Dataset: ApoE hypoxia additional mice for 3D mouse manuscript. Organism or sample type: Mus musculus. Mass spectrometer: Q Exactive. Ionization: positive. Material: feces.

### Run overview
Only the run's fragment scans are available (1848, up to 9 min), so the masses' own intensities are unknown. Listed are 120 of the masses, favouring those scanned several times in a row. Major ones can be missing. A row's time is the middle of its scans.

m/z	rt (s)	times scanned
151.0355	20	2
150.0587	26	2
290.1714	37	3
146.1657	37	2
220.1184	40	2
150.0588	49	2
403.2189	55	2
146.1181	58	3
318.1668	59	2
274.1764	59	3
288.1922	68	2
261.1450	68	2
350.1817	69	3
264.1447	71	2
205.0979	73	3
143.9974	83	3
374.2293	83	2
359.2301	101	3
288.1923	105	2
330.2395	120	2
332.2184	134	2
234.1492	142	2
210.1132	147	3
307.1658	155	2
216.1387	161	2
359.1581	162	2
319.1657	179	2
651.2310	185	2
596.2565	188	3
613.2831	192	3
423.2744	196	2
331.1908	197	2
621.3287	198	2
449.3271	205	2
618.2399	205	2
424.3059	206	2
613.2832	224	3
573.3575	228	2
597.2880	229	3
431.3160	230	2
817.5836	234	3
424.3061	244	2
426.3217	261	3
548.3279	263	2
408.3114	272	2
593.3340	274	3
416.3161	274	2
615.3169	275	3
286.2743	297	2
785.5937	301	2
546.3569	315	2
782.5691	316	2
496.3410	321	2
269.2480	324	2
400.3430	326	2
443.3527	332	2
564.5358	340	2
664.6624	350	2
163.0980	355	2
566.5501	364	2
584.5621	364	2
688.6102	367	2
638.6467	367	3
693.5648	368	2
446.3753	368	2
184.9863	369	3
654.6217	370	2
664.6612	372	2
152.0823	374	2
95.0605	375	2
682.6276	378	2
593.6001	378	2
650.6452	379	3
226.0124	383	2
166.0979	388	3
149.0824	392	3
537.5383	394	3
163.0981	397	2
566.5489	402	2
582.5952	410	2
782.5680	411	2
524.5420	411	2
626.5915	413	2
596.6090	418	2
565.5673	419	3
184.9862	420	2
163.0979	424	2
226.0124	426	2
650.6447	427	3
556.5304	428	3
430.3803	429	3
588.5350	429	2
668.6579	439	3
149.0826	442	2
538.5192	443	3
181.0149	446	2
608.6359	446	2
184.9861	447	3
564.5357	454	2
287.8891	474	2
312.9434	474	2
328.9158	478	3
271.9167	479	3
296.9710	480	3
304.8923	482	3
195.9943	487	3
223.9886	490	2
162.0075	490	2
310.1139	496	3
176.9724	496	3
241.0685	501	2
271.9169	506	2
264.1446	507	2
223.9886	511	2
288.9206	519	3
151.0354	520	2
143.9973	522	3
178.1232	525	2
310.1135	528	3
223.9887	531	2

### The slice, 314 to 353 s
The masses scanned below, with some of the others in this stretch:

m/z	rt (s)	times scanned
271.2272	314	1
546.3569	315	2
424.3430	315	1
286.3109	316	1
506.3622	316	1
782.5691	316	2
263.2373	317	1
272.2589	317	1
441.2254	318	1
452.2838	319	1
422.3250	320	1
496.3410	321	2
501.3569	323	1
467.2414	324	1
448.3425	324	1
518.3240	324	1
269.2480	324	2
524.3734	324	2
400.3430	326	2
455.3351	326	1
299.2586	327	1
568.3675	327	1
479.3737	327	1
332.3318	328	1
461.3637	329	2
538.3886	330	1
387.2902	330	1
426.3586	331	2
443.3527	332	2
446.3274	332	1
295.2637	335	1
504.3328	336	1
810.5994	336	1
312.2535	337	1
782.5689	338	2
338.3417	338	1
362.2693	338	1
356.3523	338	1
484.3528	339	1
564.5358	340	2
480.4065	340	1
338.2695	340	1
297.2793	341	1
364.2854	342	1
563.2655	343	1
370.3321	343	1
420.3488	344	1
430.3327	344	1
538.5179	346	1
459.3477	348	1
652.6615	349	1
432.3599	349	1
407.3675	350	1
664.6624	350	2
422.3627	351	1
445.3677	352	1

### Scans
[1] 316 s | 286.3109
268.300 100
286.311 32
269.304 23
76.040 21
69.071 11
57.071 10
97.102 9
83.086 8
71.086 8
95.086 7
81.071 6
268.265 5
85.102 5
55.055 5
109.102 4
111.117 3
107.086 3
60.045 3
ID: Tentatively 1-aminooctadecan-4-ol, CCCCCCCCCCCCCCC(O)CCCN or a related isomer (C18H39NO, [M+H]+). Estimated probability 0.52.
Fragment ions: 55.055 = C4H7+; 57.071 = C4H9+; 69.071 = C5H9+; 71.086 = C5H11+; 81.071 = C6H9+; 83.086 = C6H11+; 85.102 = C6H13+; 95.086 = C7H11+; 97.102 = C7H13+; 268.300 = C18H38N+ (H2O lost); 286.311 = C18H40NO+ (precursor)

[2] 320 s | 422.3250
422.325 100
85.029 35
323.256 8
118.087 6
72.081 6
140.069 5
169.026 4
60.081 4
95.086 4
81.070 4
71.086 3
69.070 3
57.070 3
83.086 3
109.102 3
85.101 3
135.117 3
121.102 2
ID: Tentative composition C23H45NNaO4+. This ion alone may not settle the call. Estimated probability 0.56.
Fragment ions: 57.070 = C4H9+; 60.081 = C3H10N+; 69.070 = C5H9+; 71.086 = C5H11+; 72.081 = C4H10N+; 81.070 = C6H9+; 83.086 = C6H11+; 85.029 = C4H5O2+; 85.101 = C6H13+; 95.086 = C7H11+; 109.102 = C8H13+; 118.087 = C5H12NO2+; 121.102 = C9H13+; 135.117 = C10H15+; 140.069 = C5H11NNaO2+; 323.256 = C18H36NaO3+ (C5H9NO lost); 422.325 = C23H45NNaO4+ (precursor)

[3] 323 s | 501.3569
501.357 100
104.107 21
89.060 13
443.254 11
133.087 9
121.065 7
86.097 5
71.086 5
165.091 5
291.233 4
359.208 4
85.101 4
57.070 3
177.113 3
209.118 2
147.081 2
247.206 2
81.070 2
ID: Fragments with one fitting formula: 133.087 C6H13O3+, 121.065 C8H9O+, 104.107 C5H14NO+, 89.060 C4H9O2+, 86.097 C5H12N+, 85.101 C6H13+, 81.070 C6H9+, 71.086 C5H11+, 57.070 C4H9+.

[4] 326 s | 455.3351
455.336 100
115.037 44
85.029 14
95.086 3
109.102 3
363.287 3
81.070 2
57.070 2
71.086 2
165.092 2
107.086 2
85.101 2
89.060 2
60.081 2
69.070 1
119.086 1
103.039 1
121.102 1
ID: Tentative composition C24H48NaO6+. A better scan would help confirm this. Estimated probability 0.72.
Fragment ions: 57.070 = C4H9+; 71.086 = C5H11+; 81.070 = C6H9+; 85.029 = C4H5O2+; 95.086 = C7H11+; 107.086 = C8H11+; 109.102 = C8H13+; 115.037 = C3H8NaO3+; 165.092 = C10H13O2+; 363.287 = C21H40NaO3+ (C3H8O3 lost); 455.336 = C24H48NaO6+ (precursor)

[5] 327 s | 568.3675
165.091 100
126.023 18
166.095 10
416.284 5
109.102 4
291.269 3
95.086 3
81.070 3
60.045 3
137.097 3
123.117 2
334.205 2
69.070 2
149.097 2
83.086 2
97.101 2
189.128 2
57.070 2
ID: Ion C31H54NO6S+, likely [M+H]+ of C31H53NO6S; structure open. Estimated probability 0.94. Likely class: Prenol lipids.
Fragment ions: 109.102 = C8H13+; 126.023 = C2H8NO3S+; 165.091 = C10H13O2+; 416.284 = C22H42NO4S+
Possible structures for C31H53NO6S [M+H]+ (probability): Cc1c(C)c2c(c(C)c1O)CCC(C)(CCCC(C)CCCC(C)CCCC(C)C(=O)NCCS(=O)(=O)O)O2 (in silico) 0.19; something else 0.81

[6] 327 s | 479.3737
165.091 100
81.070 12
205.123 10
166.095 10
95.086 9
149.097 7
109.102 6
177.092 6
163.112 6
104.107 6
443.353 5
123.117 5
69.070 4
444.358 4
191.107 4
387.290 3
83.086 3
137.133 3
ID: Ion C29H51O5+, likely [M+H]+ of C29H50O5; structure open. Estimated probability 0.96. Likely class: Prenol lipids.
Fragment ions: 69.070 = C5H9+; 81.070 = C6H9+; 95.086 = C7H11+; 109.102 = C8H13+; 123.117 = C9H15+; 149.097 = C10H13O+; 163.112 = C11H15O+; 165.091 = C10H13O2+; 177.092 = C11H13O2+; 205.123 = C13H17O2+; 443.353 = C29H47O3+ (2 H2O lost)

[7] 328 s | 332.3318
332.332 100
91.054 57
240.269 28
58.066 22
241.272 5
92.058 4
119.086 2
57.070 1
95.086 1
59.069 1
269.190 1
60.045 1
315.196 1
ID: The ion is C23H42N+. Estimated probability 1.00. Likely class: Benzene and substituted derivatives.
Fragment ions: 58.066 = C3H8N+; 91.054 = C7H7+; 119.086 = C9H11+; 240.269 = C16H34N+ (C7H8 lost); 332.332 = C23H42N+ (precursor)

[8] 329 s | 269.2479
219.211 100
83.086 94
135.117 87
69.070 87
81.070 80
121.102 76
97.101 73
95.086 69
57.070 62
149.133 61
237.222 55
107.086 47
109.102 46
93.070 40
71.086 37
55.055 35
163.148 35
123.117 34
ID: The ion is C17H33O2+. Estimated probability 1.00. Likely class: Fatty Acyls.
Fragment ions: 55.055 = C4H7+; 57.070 = C4H9+; 69.070 = C5H9+; 71.086 = C5H11+; 81.070 = C6H9+; 83.086 = C6H11+; 93.070 = C7H9+; 95.086 = C7H11+; 97.101 = C7H13+; 107.086 = C8H11+; 109.102 = C8H13+; 121.102 = C9H13+; 123.117 = C9H15+; 135.117 = C10H15+; 219.211 = C16H27+; 237.222 = C16H29O+ (CH4O lost)
Possible structures for C17H34O3 [M+H-H2O]+ (probability): methyl 7-hydroxyhexadecanoate, CCCCCCCCCC(O)CCCCCC(=O)OC 0.07; methyl 10-hydroxyhexadecanoate, CCCCCCC(O)CCCCCCCCC(=O)OC 0.07; methyl 8-hydroxyhexadecanoate, CCCCCCCCC(O)CCCCCCC(=O)OC 0.06; methyl 6-hydroxyhexadecanoate, CCCCCCCCCCC(O)CCCCC(=O)OC 0.05; methyl 9-hydroxyhexadecanoate, CCCCCCCC(O)CCCCCCCC(=O)OC 0.03; something else 0.72

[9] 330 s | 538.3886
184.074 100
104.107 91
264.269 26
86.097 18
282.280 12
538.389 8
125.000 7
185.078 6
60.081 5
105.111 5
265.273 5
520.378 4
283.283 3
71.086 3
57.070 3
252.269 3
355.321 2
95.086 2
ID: [M+H]+ of LPC 19:0, C27H56NO7P (rule-based lipid annotation).
Fragment ions: 60.081 = C3H10N+; 86.097 = C5H12N+; 104.107 = C5H14NO+; 125.000 = C2H6O4P+; 184.074 = C5H15NO4P+; 264.269 = C18H34N+; 282.280 = C18H36NO+; 538.389 = C27H57NO7P+ (precursor)

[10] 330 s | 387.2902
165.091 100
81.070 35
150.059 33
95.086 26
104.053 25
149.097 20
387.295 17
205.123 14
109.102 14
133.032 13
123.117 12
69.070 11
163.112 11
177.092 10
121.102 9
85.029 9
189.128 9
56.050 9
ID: The ion is C25H39O3+. Estimated probability 0.98.
Fragment ions: 69.070 = C5H9+; 81.070 = C6H9+; 85.029 = C4H5O2+; 95.086 = C7H11+; 109.102 = C8H13+; 121.102 = C9H13+; 123.117 = C9H15+; 149.097 = C10H13O+; 163.112 = C11H15O+; 165.091 = C10H13O2+; 177.092 = C11H13O2+; 189.128 = C13H17O+; 205.123 = C13H17O2+

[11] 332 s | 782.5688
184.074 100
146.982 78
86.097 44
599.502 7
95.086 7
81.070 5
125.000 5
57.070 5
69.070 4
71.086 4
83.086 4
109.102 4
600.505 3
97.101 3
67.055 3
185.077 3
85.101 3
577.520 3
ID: The ion is C42H82NNaO8P+. Estimated probability 0.95. Likely class: Glycerophospholipids.
Fragment ions: 57.070 = C4H9+; 69.070 = C5H9+; 71.086 = C5H11+; 81.070 = C6H9+; 86.097 = C5H12N+; 95.086 = C7H11+; 146.982 = C2H5NaO4P+; 599.502 = C37H68NaO4+

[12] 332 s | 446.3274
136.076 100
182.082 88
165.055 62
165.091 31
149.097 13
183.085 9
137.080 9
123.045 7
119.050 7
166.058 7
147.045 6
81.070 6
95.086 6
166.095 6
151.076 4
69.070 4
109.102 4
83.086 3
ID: The ion is C27H44NO4+. Estimated probability 1.00. Likely class: Carboxylic acids and derivatives.
Fragment ions: 69.070 = C5H9+; 81.070 = C6H9+; 95.086 = C7H11+; 109.102 = C8H13+; 119.050 = C8H7O+; 123.045 = C7H7O2+; 136.076 = C8H10NO+; 147.045 = C9H7O2+; 149.097 = C10H13O+; 151.076 = C9H11O2+; 165.055 = C9H9O3+; 165.091 = C10H13O2+; 182.082 = C9H12NO3+

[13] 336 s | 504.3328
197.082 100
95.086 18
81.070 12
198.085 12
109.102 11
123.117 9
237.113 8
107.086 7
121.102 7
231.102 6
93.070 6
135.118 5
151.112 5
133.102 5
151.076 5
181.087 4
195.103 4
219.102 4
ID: The ion is C29H46NO6+. Estimated probability 0.92.
Fragment ions: 81.070 = C6H9+; 93.070 = C7H9+; 95.086 = C7H11+; 107.086 = C8H11+; 109.102 = C8H13+; 121.102 = C9H13+; 123.117 = C9H15+; 133.102 = C10H13+; 135.118 = C10H15+; 151.076 = C9H11O2+; 151.112 = C10H15O+; 181.087 = C10H13O3+; 197.082 = C10H13O4+; 231.102 = C14H15O3+; 237.113 = C13H17O4+

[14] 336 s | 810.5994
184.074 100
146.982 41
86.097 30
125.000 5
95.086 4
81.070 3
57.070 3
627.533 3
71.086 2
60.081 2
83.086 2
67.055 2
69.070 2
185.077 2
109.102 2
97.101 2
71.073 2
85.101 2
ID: Ion C46H85NO8P+, likely [M+H]+ of C46H84NO8P; structure open. Estimated probability 0.92. Likely class: Glycerophospholipids.
Fragment ions: 86.097 = C5H12N+; 125.000 = C2H6O4P+; 184.074 = C5H15NO4P+

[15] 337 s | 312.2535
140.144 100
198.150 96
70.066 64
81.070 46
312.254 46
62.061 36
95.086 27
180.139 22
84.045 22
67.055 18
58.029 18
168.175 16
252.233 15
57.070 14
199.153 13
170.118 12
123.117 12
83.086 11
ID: Tentative composition C18H34NO3+. Estimated probability 0.71.
Fragment ions: 57.070 = C4H9+; 58.029 = C2H4NO+; 62.061 = C2H8NO+; 67.055 = C5H7+; 70.066 = C4H8N+; 81.070 = C6H9+; 83.086 = C6H11+; 84.045 = C4H6NO+; 95.086 = C7H11+; 123.117 = C9H15+; 140.144 = C9H18N+; 168.175 = C11H22N+; 170.118 = C9H16NO2+; 180.139 = C11H18NO+; 198.150 = C11H20NO2+; 252.233 = C16H30NO+ (C2H4O2 lost); 312.254 = C18H34NO3+ (precursor)

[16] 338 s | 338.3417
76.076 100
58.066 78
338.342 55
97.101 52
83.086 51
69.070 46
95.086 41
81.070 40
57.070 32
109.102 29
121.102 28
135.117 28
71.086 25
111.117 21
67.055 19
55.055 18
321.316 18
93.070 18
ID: The ion is C22H44NO+. Estimated probability 1.00.
Fragment ions: 55.055 = C4H7+; 57.070 = C4H9+; 58.066 = C3H8N+; 67.055 = C5H7+; 69.070 = C5H9+; 71.086 = C5H11+; 76.076 = C3H10NO+; 81.070 = C6H9+; 83.086 = C6H11+; 93.070 = C7H9+; 95.086 = C7H11+; 97.101 = C7H13+; 109.102 = C8H13+; 111.117 = C8H15+; 121.102 = C9H13+; 135.117 = C10H15+; 321.316 = C22H41O+ (NH3 lost); 338.342 = C22H44NO+ (precursor)

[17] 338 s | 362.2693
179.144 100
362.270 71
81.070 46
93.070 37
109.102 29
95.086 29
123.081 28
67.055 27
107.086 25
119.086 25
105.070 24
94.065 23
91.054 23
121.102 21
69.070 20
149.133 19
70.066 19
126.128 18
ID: The ion is C22H36NO3+. Estimated probability 1.00.
Fragment ions: 67.055 = C5H7+; 69.070 = C5H9+; 70.066 = C4H8N+; 81.070 = C6H9+; 91.054 = C7H7+; 93.070 = C7H9+; 94.065 = C6H8N+; 95.086 = C7H11+; 105.070 = C8H9+; 107.086 = C8H11+; 109.102 = C8H13+; 119.086 = C9H11+; 121.102 = C9H13+; 123.081 = C8H11O+; 126.128 = C8H16N+; 149.133 = C11H17+; 179.144 = C12H19O+; 362.270 = C22H36NO3+ (precursor)

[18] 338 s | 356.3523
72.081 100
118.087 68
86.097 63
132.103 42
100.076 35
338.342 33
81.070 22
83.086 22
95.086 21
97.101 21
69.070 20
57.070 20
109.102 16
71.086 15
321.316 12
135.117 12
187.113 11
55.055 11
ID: Ion C22H46NO2+, likely [M+H]+ of C22H45NO2; structure open. Estimated probability 0.89.
Fragment ions: 55.055 = C4H7+; 57.070 = C4H9+; 69.070 = C5H9+; 71.086 = C5H11+; 72.081 = C4H10N+; 81.070 = C6H9+; 83.086 = C6H11+; 86.097 = C5H12N+; 95.086 = C7H11+; 97.101 = C7H13+; 100.076 = C5H10NO+; 109.102 = C8H13+; 118.087 = C5H12NO2+; 132.103 = C6H14NO2+; 135.117 = C10H15+; 321.316 = C22H41O+ (H2O + NH3 lost); 338.342 = C22H44NO+ (H2O lost)

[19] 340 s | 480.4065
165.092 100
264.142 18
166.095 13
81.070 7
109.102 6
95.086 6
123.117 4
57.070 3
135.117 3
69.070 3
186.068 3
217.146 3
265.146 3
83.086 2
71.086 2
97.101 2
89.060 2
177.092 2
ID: Ion C29H54NO4+, likely [M+NH4]+ of C29H50O4; structure open. Estimated probability 0.90. Likely class: Prenol lipids.
Fragment ions: 81.070 = C6H9+; 95.086 = C7H11+; 109.102 = C8H13+; 165.092 = C10H13O2+

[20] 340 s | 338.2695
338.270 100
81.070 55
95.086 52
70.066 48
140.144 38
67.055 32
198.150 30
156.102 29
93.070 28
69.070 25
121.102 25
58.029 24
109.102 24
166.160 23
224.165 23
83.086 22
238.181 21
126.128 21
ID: The ion is C20H36NO3+. Estimated probability 0.99.
Fragment ions: 58.029 = C2H4NO+; 67.055 = C5H7+; 69.070 = C5H9+; 70.066 = C4H8N+; 81.070 = C6H9+; 83.086 = C6H11+; 93.070 = C7H9+; 95.086 = C7H11+; 109.102 = C8H13+; 121.102 = C9H13+; 126.128 = C8H16N+; 140.144 = C9H18N+; 156.102 = C8H14NO2+; 166.160 = C11H20N+; 198.150 = C11H20NO2+; 224.165 = C13H22NO2+; 238.181 = C14H24NO2+; 338.270 = C20H36NO3+ (precursor)

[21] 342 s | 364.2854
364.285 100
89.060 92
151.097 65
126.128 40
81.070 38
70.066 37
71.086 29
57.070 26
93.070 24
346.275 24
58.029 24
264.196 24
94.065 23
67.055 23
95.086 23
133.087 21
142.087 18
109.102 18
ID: The ion is C22H38NO3+. Estimated probability 0.99.
Fragment ions: 57.070 = C4H9+; 58.029 = C2H4NO+; 67.055 = C5H7+; 70.066 = C4H8N+; 71.086 = C5H11+; 81.070 = C6H9+; 93.070 = C7H9+; 94.065 = C6H8N+; 95.086 = C7H11+; 109.102 = C8H13+; 126.128 = C8H16N+; 142.087 = C7H12NO2+; 264.196 = C16H26NO2+; 346.275 = C22H36NO2+ (H2O lost); 364.285 = C22H38NO3+ (precursor)

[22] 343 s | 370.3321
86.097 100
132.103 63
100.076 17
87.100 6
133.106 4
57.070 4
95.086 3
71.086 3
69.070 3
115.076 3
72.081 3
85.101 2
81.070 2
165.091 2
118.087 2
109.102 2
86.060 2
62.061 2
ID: Ion C22H44NO3+, likely [M+H]+ of C22H43NO3; structure open. Estimated probability 0.98. Likely class: Carboxylic acids and derivatives.
Fragment ions: 86.097 = C5H12N+; 100.076 = C5H10NO+; 132.103 = C6H14NO2+

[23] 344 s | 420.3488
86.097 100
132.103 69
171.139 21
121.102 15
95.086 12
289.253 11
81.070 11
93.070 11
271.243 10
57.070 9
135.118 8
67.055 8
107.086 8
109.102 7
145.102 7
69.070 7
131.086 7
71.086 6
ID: Ion C26H46NO3+, likely [M+H]+ of C26H45NO3; structure open. Estimated probability 0.99. Likely class: Carboxylic acids and derivatives.
Fragment ions: 57.070 = C4H9+; 67.055 = C5H7+; 69.070 = C5H9+; 71.086 = C5H11+; 81.070 = C6H9+; 86.097 = C5H12N+; 93.070 = C7H9+; 95.086 = C7H11+; 107.086 = C8H11+; 109.102 = C8H13+; 121.102 = C9H13+; 131.086 = C10H11+; 132.103 = C6H14NO2+; 135.118 = C10H15+; 145.102 = C11H13+; 171.139 = C10H19O2+; 271.243 = C20H31+; 289.253 = C20H33O+

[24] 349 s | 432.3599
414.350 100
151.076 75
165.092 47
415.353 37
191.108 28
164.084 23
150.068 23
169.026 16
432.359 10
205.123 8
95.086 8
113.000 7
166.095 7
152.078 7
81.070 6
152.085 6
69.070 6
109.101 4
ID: Losses from the precursor: H2O to 414.350. Fragments with one fitting formula: 165.092 C10H13O2+, 95.086 C7H11+, 81.070 C6H9+, 69.070 C5H9+. Formula candidates: C26H46N3O2+, score 0.26; C24H51NO3P+, score 0.12.

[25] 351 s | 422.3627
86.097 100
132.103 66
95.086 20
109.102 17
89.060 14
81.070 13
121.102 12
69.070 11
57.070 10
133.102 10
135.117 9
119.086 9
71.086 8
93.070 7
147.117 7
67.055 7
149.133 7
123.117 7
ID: Probably FA 20:2 amide of leucine, C26H47NO3, as [M+H]+. Estimated probability 0.79.
Fragment ions: 57.070 = C4H9+; 67.055 = C5H7+; 69.070 = C5H9+; 71.086 = C5H11+; 81.070 = C6H9+; 86.097 = C5H12N+; 93.070 = C7H9+; 95.086 = C7H11+; 109.102 = C8H13+; 119.086 = C9H11+; 121.102 = C9H13+; 123.117 = C9H15+; 132.103 = C6H14NO2+; 133.102 = C10H13+; 135.117 = C10H15+; 147.117 = C11H15+; 149.133 = C11H17+

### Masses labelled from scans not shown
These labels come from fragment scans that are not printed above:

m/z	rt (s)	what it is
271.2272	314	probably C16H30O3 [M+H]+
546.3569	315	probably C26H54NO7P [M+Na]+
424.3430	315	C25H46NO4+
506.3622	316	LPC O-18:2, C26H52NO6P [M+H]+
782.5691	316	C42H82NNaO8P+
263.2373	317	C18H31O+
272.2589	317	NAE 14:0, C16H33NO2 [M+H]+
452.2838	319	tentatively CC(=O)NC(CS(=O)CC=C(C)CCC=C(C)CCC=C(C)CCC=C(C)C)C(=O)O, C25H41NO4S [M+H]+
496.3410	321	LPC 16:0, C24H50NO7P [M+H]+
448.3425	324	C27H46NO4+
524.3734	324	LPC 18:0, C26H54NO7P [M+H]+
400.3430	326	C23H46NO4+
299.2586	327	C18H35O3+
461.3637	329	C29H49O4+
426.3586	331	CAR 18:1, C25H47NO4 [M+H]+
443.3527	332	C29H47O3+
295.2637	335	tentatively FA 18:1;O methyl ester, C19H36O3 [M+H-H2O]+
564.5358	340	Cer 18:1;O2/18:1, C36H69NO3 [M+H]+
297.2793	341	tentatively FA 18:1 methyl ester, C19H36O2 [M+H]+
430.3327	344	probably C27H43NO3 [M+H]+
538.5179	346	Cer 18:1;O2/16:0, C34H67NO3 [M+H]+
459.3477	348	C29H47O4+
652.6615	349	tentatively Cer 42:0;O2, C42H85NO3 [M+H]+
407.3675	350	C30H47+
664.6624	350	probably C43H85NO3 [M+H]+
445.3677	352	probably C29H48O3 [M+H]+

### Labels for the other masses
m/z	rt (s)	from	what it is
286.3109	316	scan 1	tentatively 1-aminooctadecan-4-ol or an isomer, C18H39NO [M+H]+
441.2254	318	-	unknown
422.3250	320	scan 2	tentatively C23H45NNaO4+
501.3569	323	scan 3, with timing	probably [M+Na]+ of the molecule that gives 479.3737 (C29H50O5)
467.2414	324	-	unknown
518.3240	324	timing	probably [M+Na]+ of the molecule that gives 496.3410 (LPC 16:0)
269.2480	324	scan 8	C17H33O2+
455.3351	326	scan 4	tentatively C24H48NaO6+
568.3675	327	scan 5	probably C31H53NO6S [M+H]+
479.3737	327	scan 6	probably C29H50O5 [M+H]+
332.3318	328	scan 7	C23H42N+
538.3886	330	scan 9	LPC 19:0, C27H56NO7P [M+H]+
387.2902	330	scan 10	C25H39O3+
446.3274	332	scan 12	C27H44NO4+
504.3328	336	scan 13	C29H46NO6+
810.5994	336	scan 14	probably C46H84NO8P [M+H]+
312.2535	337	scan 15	tentatively C18H34NO3+
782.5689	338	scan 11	C42H82NNaO8P+
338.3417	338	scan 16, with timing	probably [M+H-H2O]+ of the molecule that gives 356.3523 (C22H45NO2)
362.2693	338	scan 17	C22H36NO3+
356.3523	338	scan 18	probably C22H45NO2 [M+H]+
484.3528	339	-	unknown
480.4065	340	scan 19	probably C29H50O4 [M+NH4]+
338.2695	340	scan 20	C20H36NO3+
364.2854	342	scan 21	C22H38NO3+
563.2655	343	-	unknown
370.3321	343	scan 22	probably C22H43NO3 [M+H]+
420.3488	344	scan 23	probably C26H45NO3 [M+H]+
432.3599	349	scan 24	unknown
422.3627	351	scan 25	likely FA 20:2 amide of leucine, C26H47NO3 [M+H]+

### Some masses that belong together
- At 321 s, 2 masses probably come from one molecule, LPC 16:0 (C24H50NO7P): 496.3410 [M+H]+ and 518.3240 [M+Na]+.
- At 327 s, 2 masses probably come from one molecule, C29H50O5: 479.3737 [M+H]+ and 501.3569 [M+Na]+.
- At 338 s, 2 masses probably come from one molecule, C22H45NO2: 356.3523 [M+H]+ and 338.3417 [M+H-H2O]+.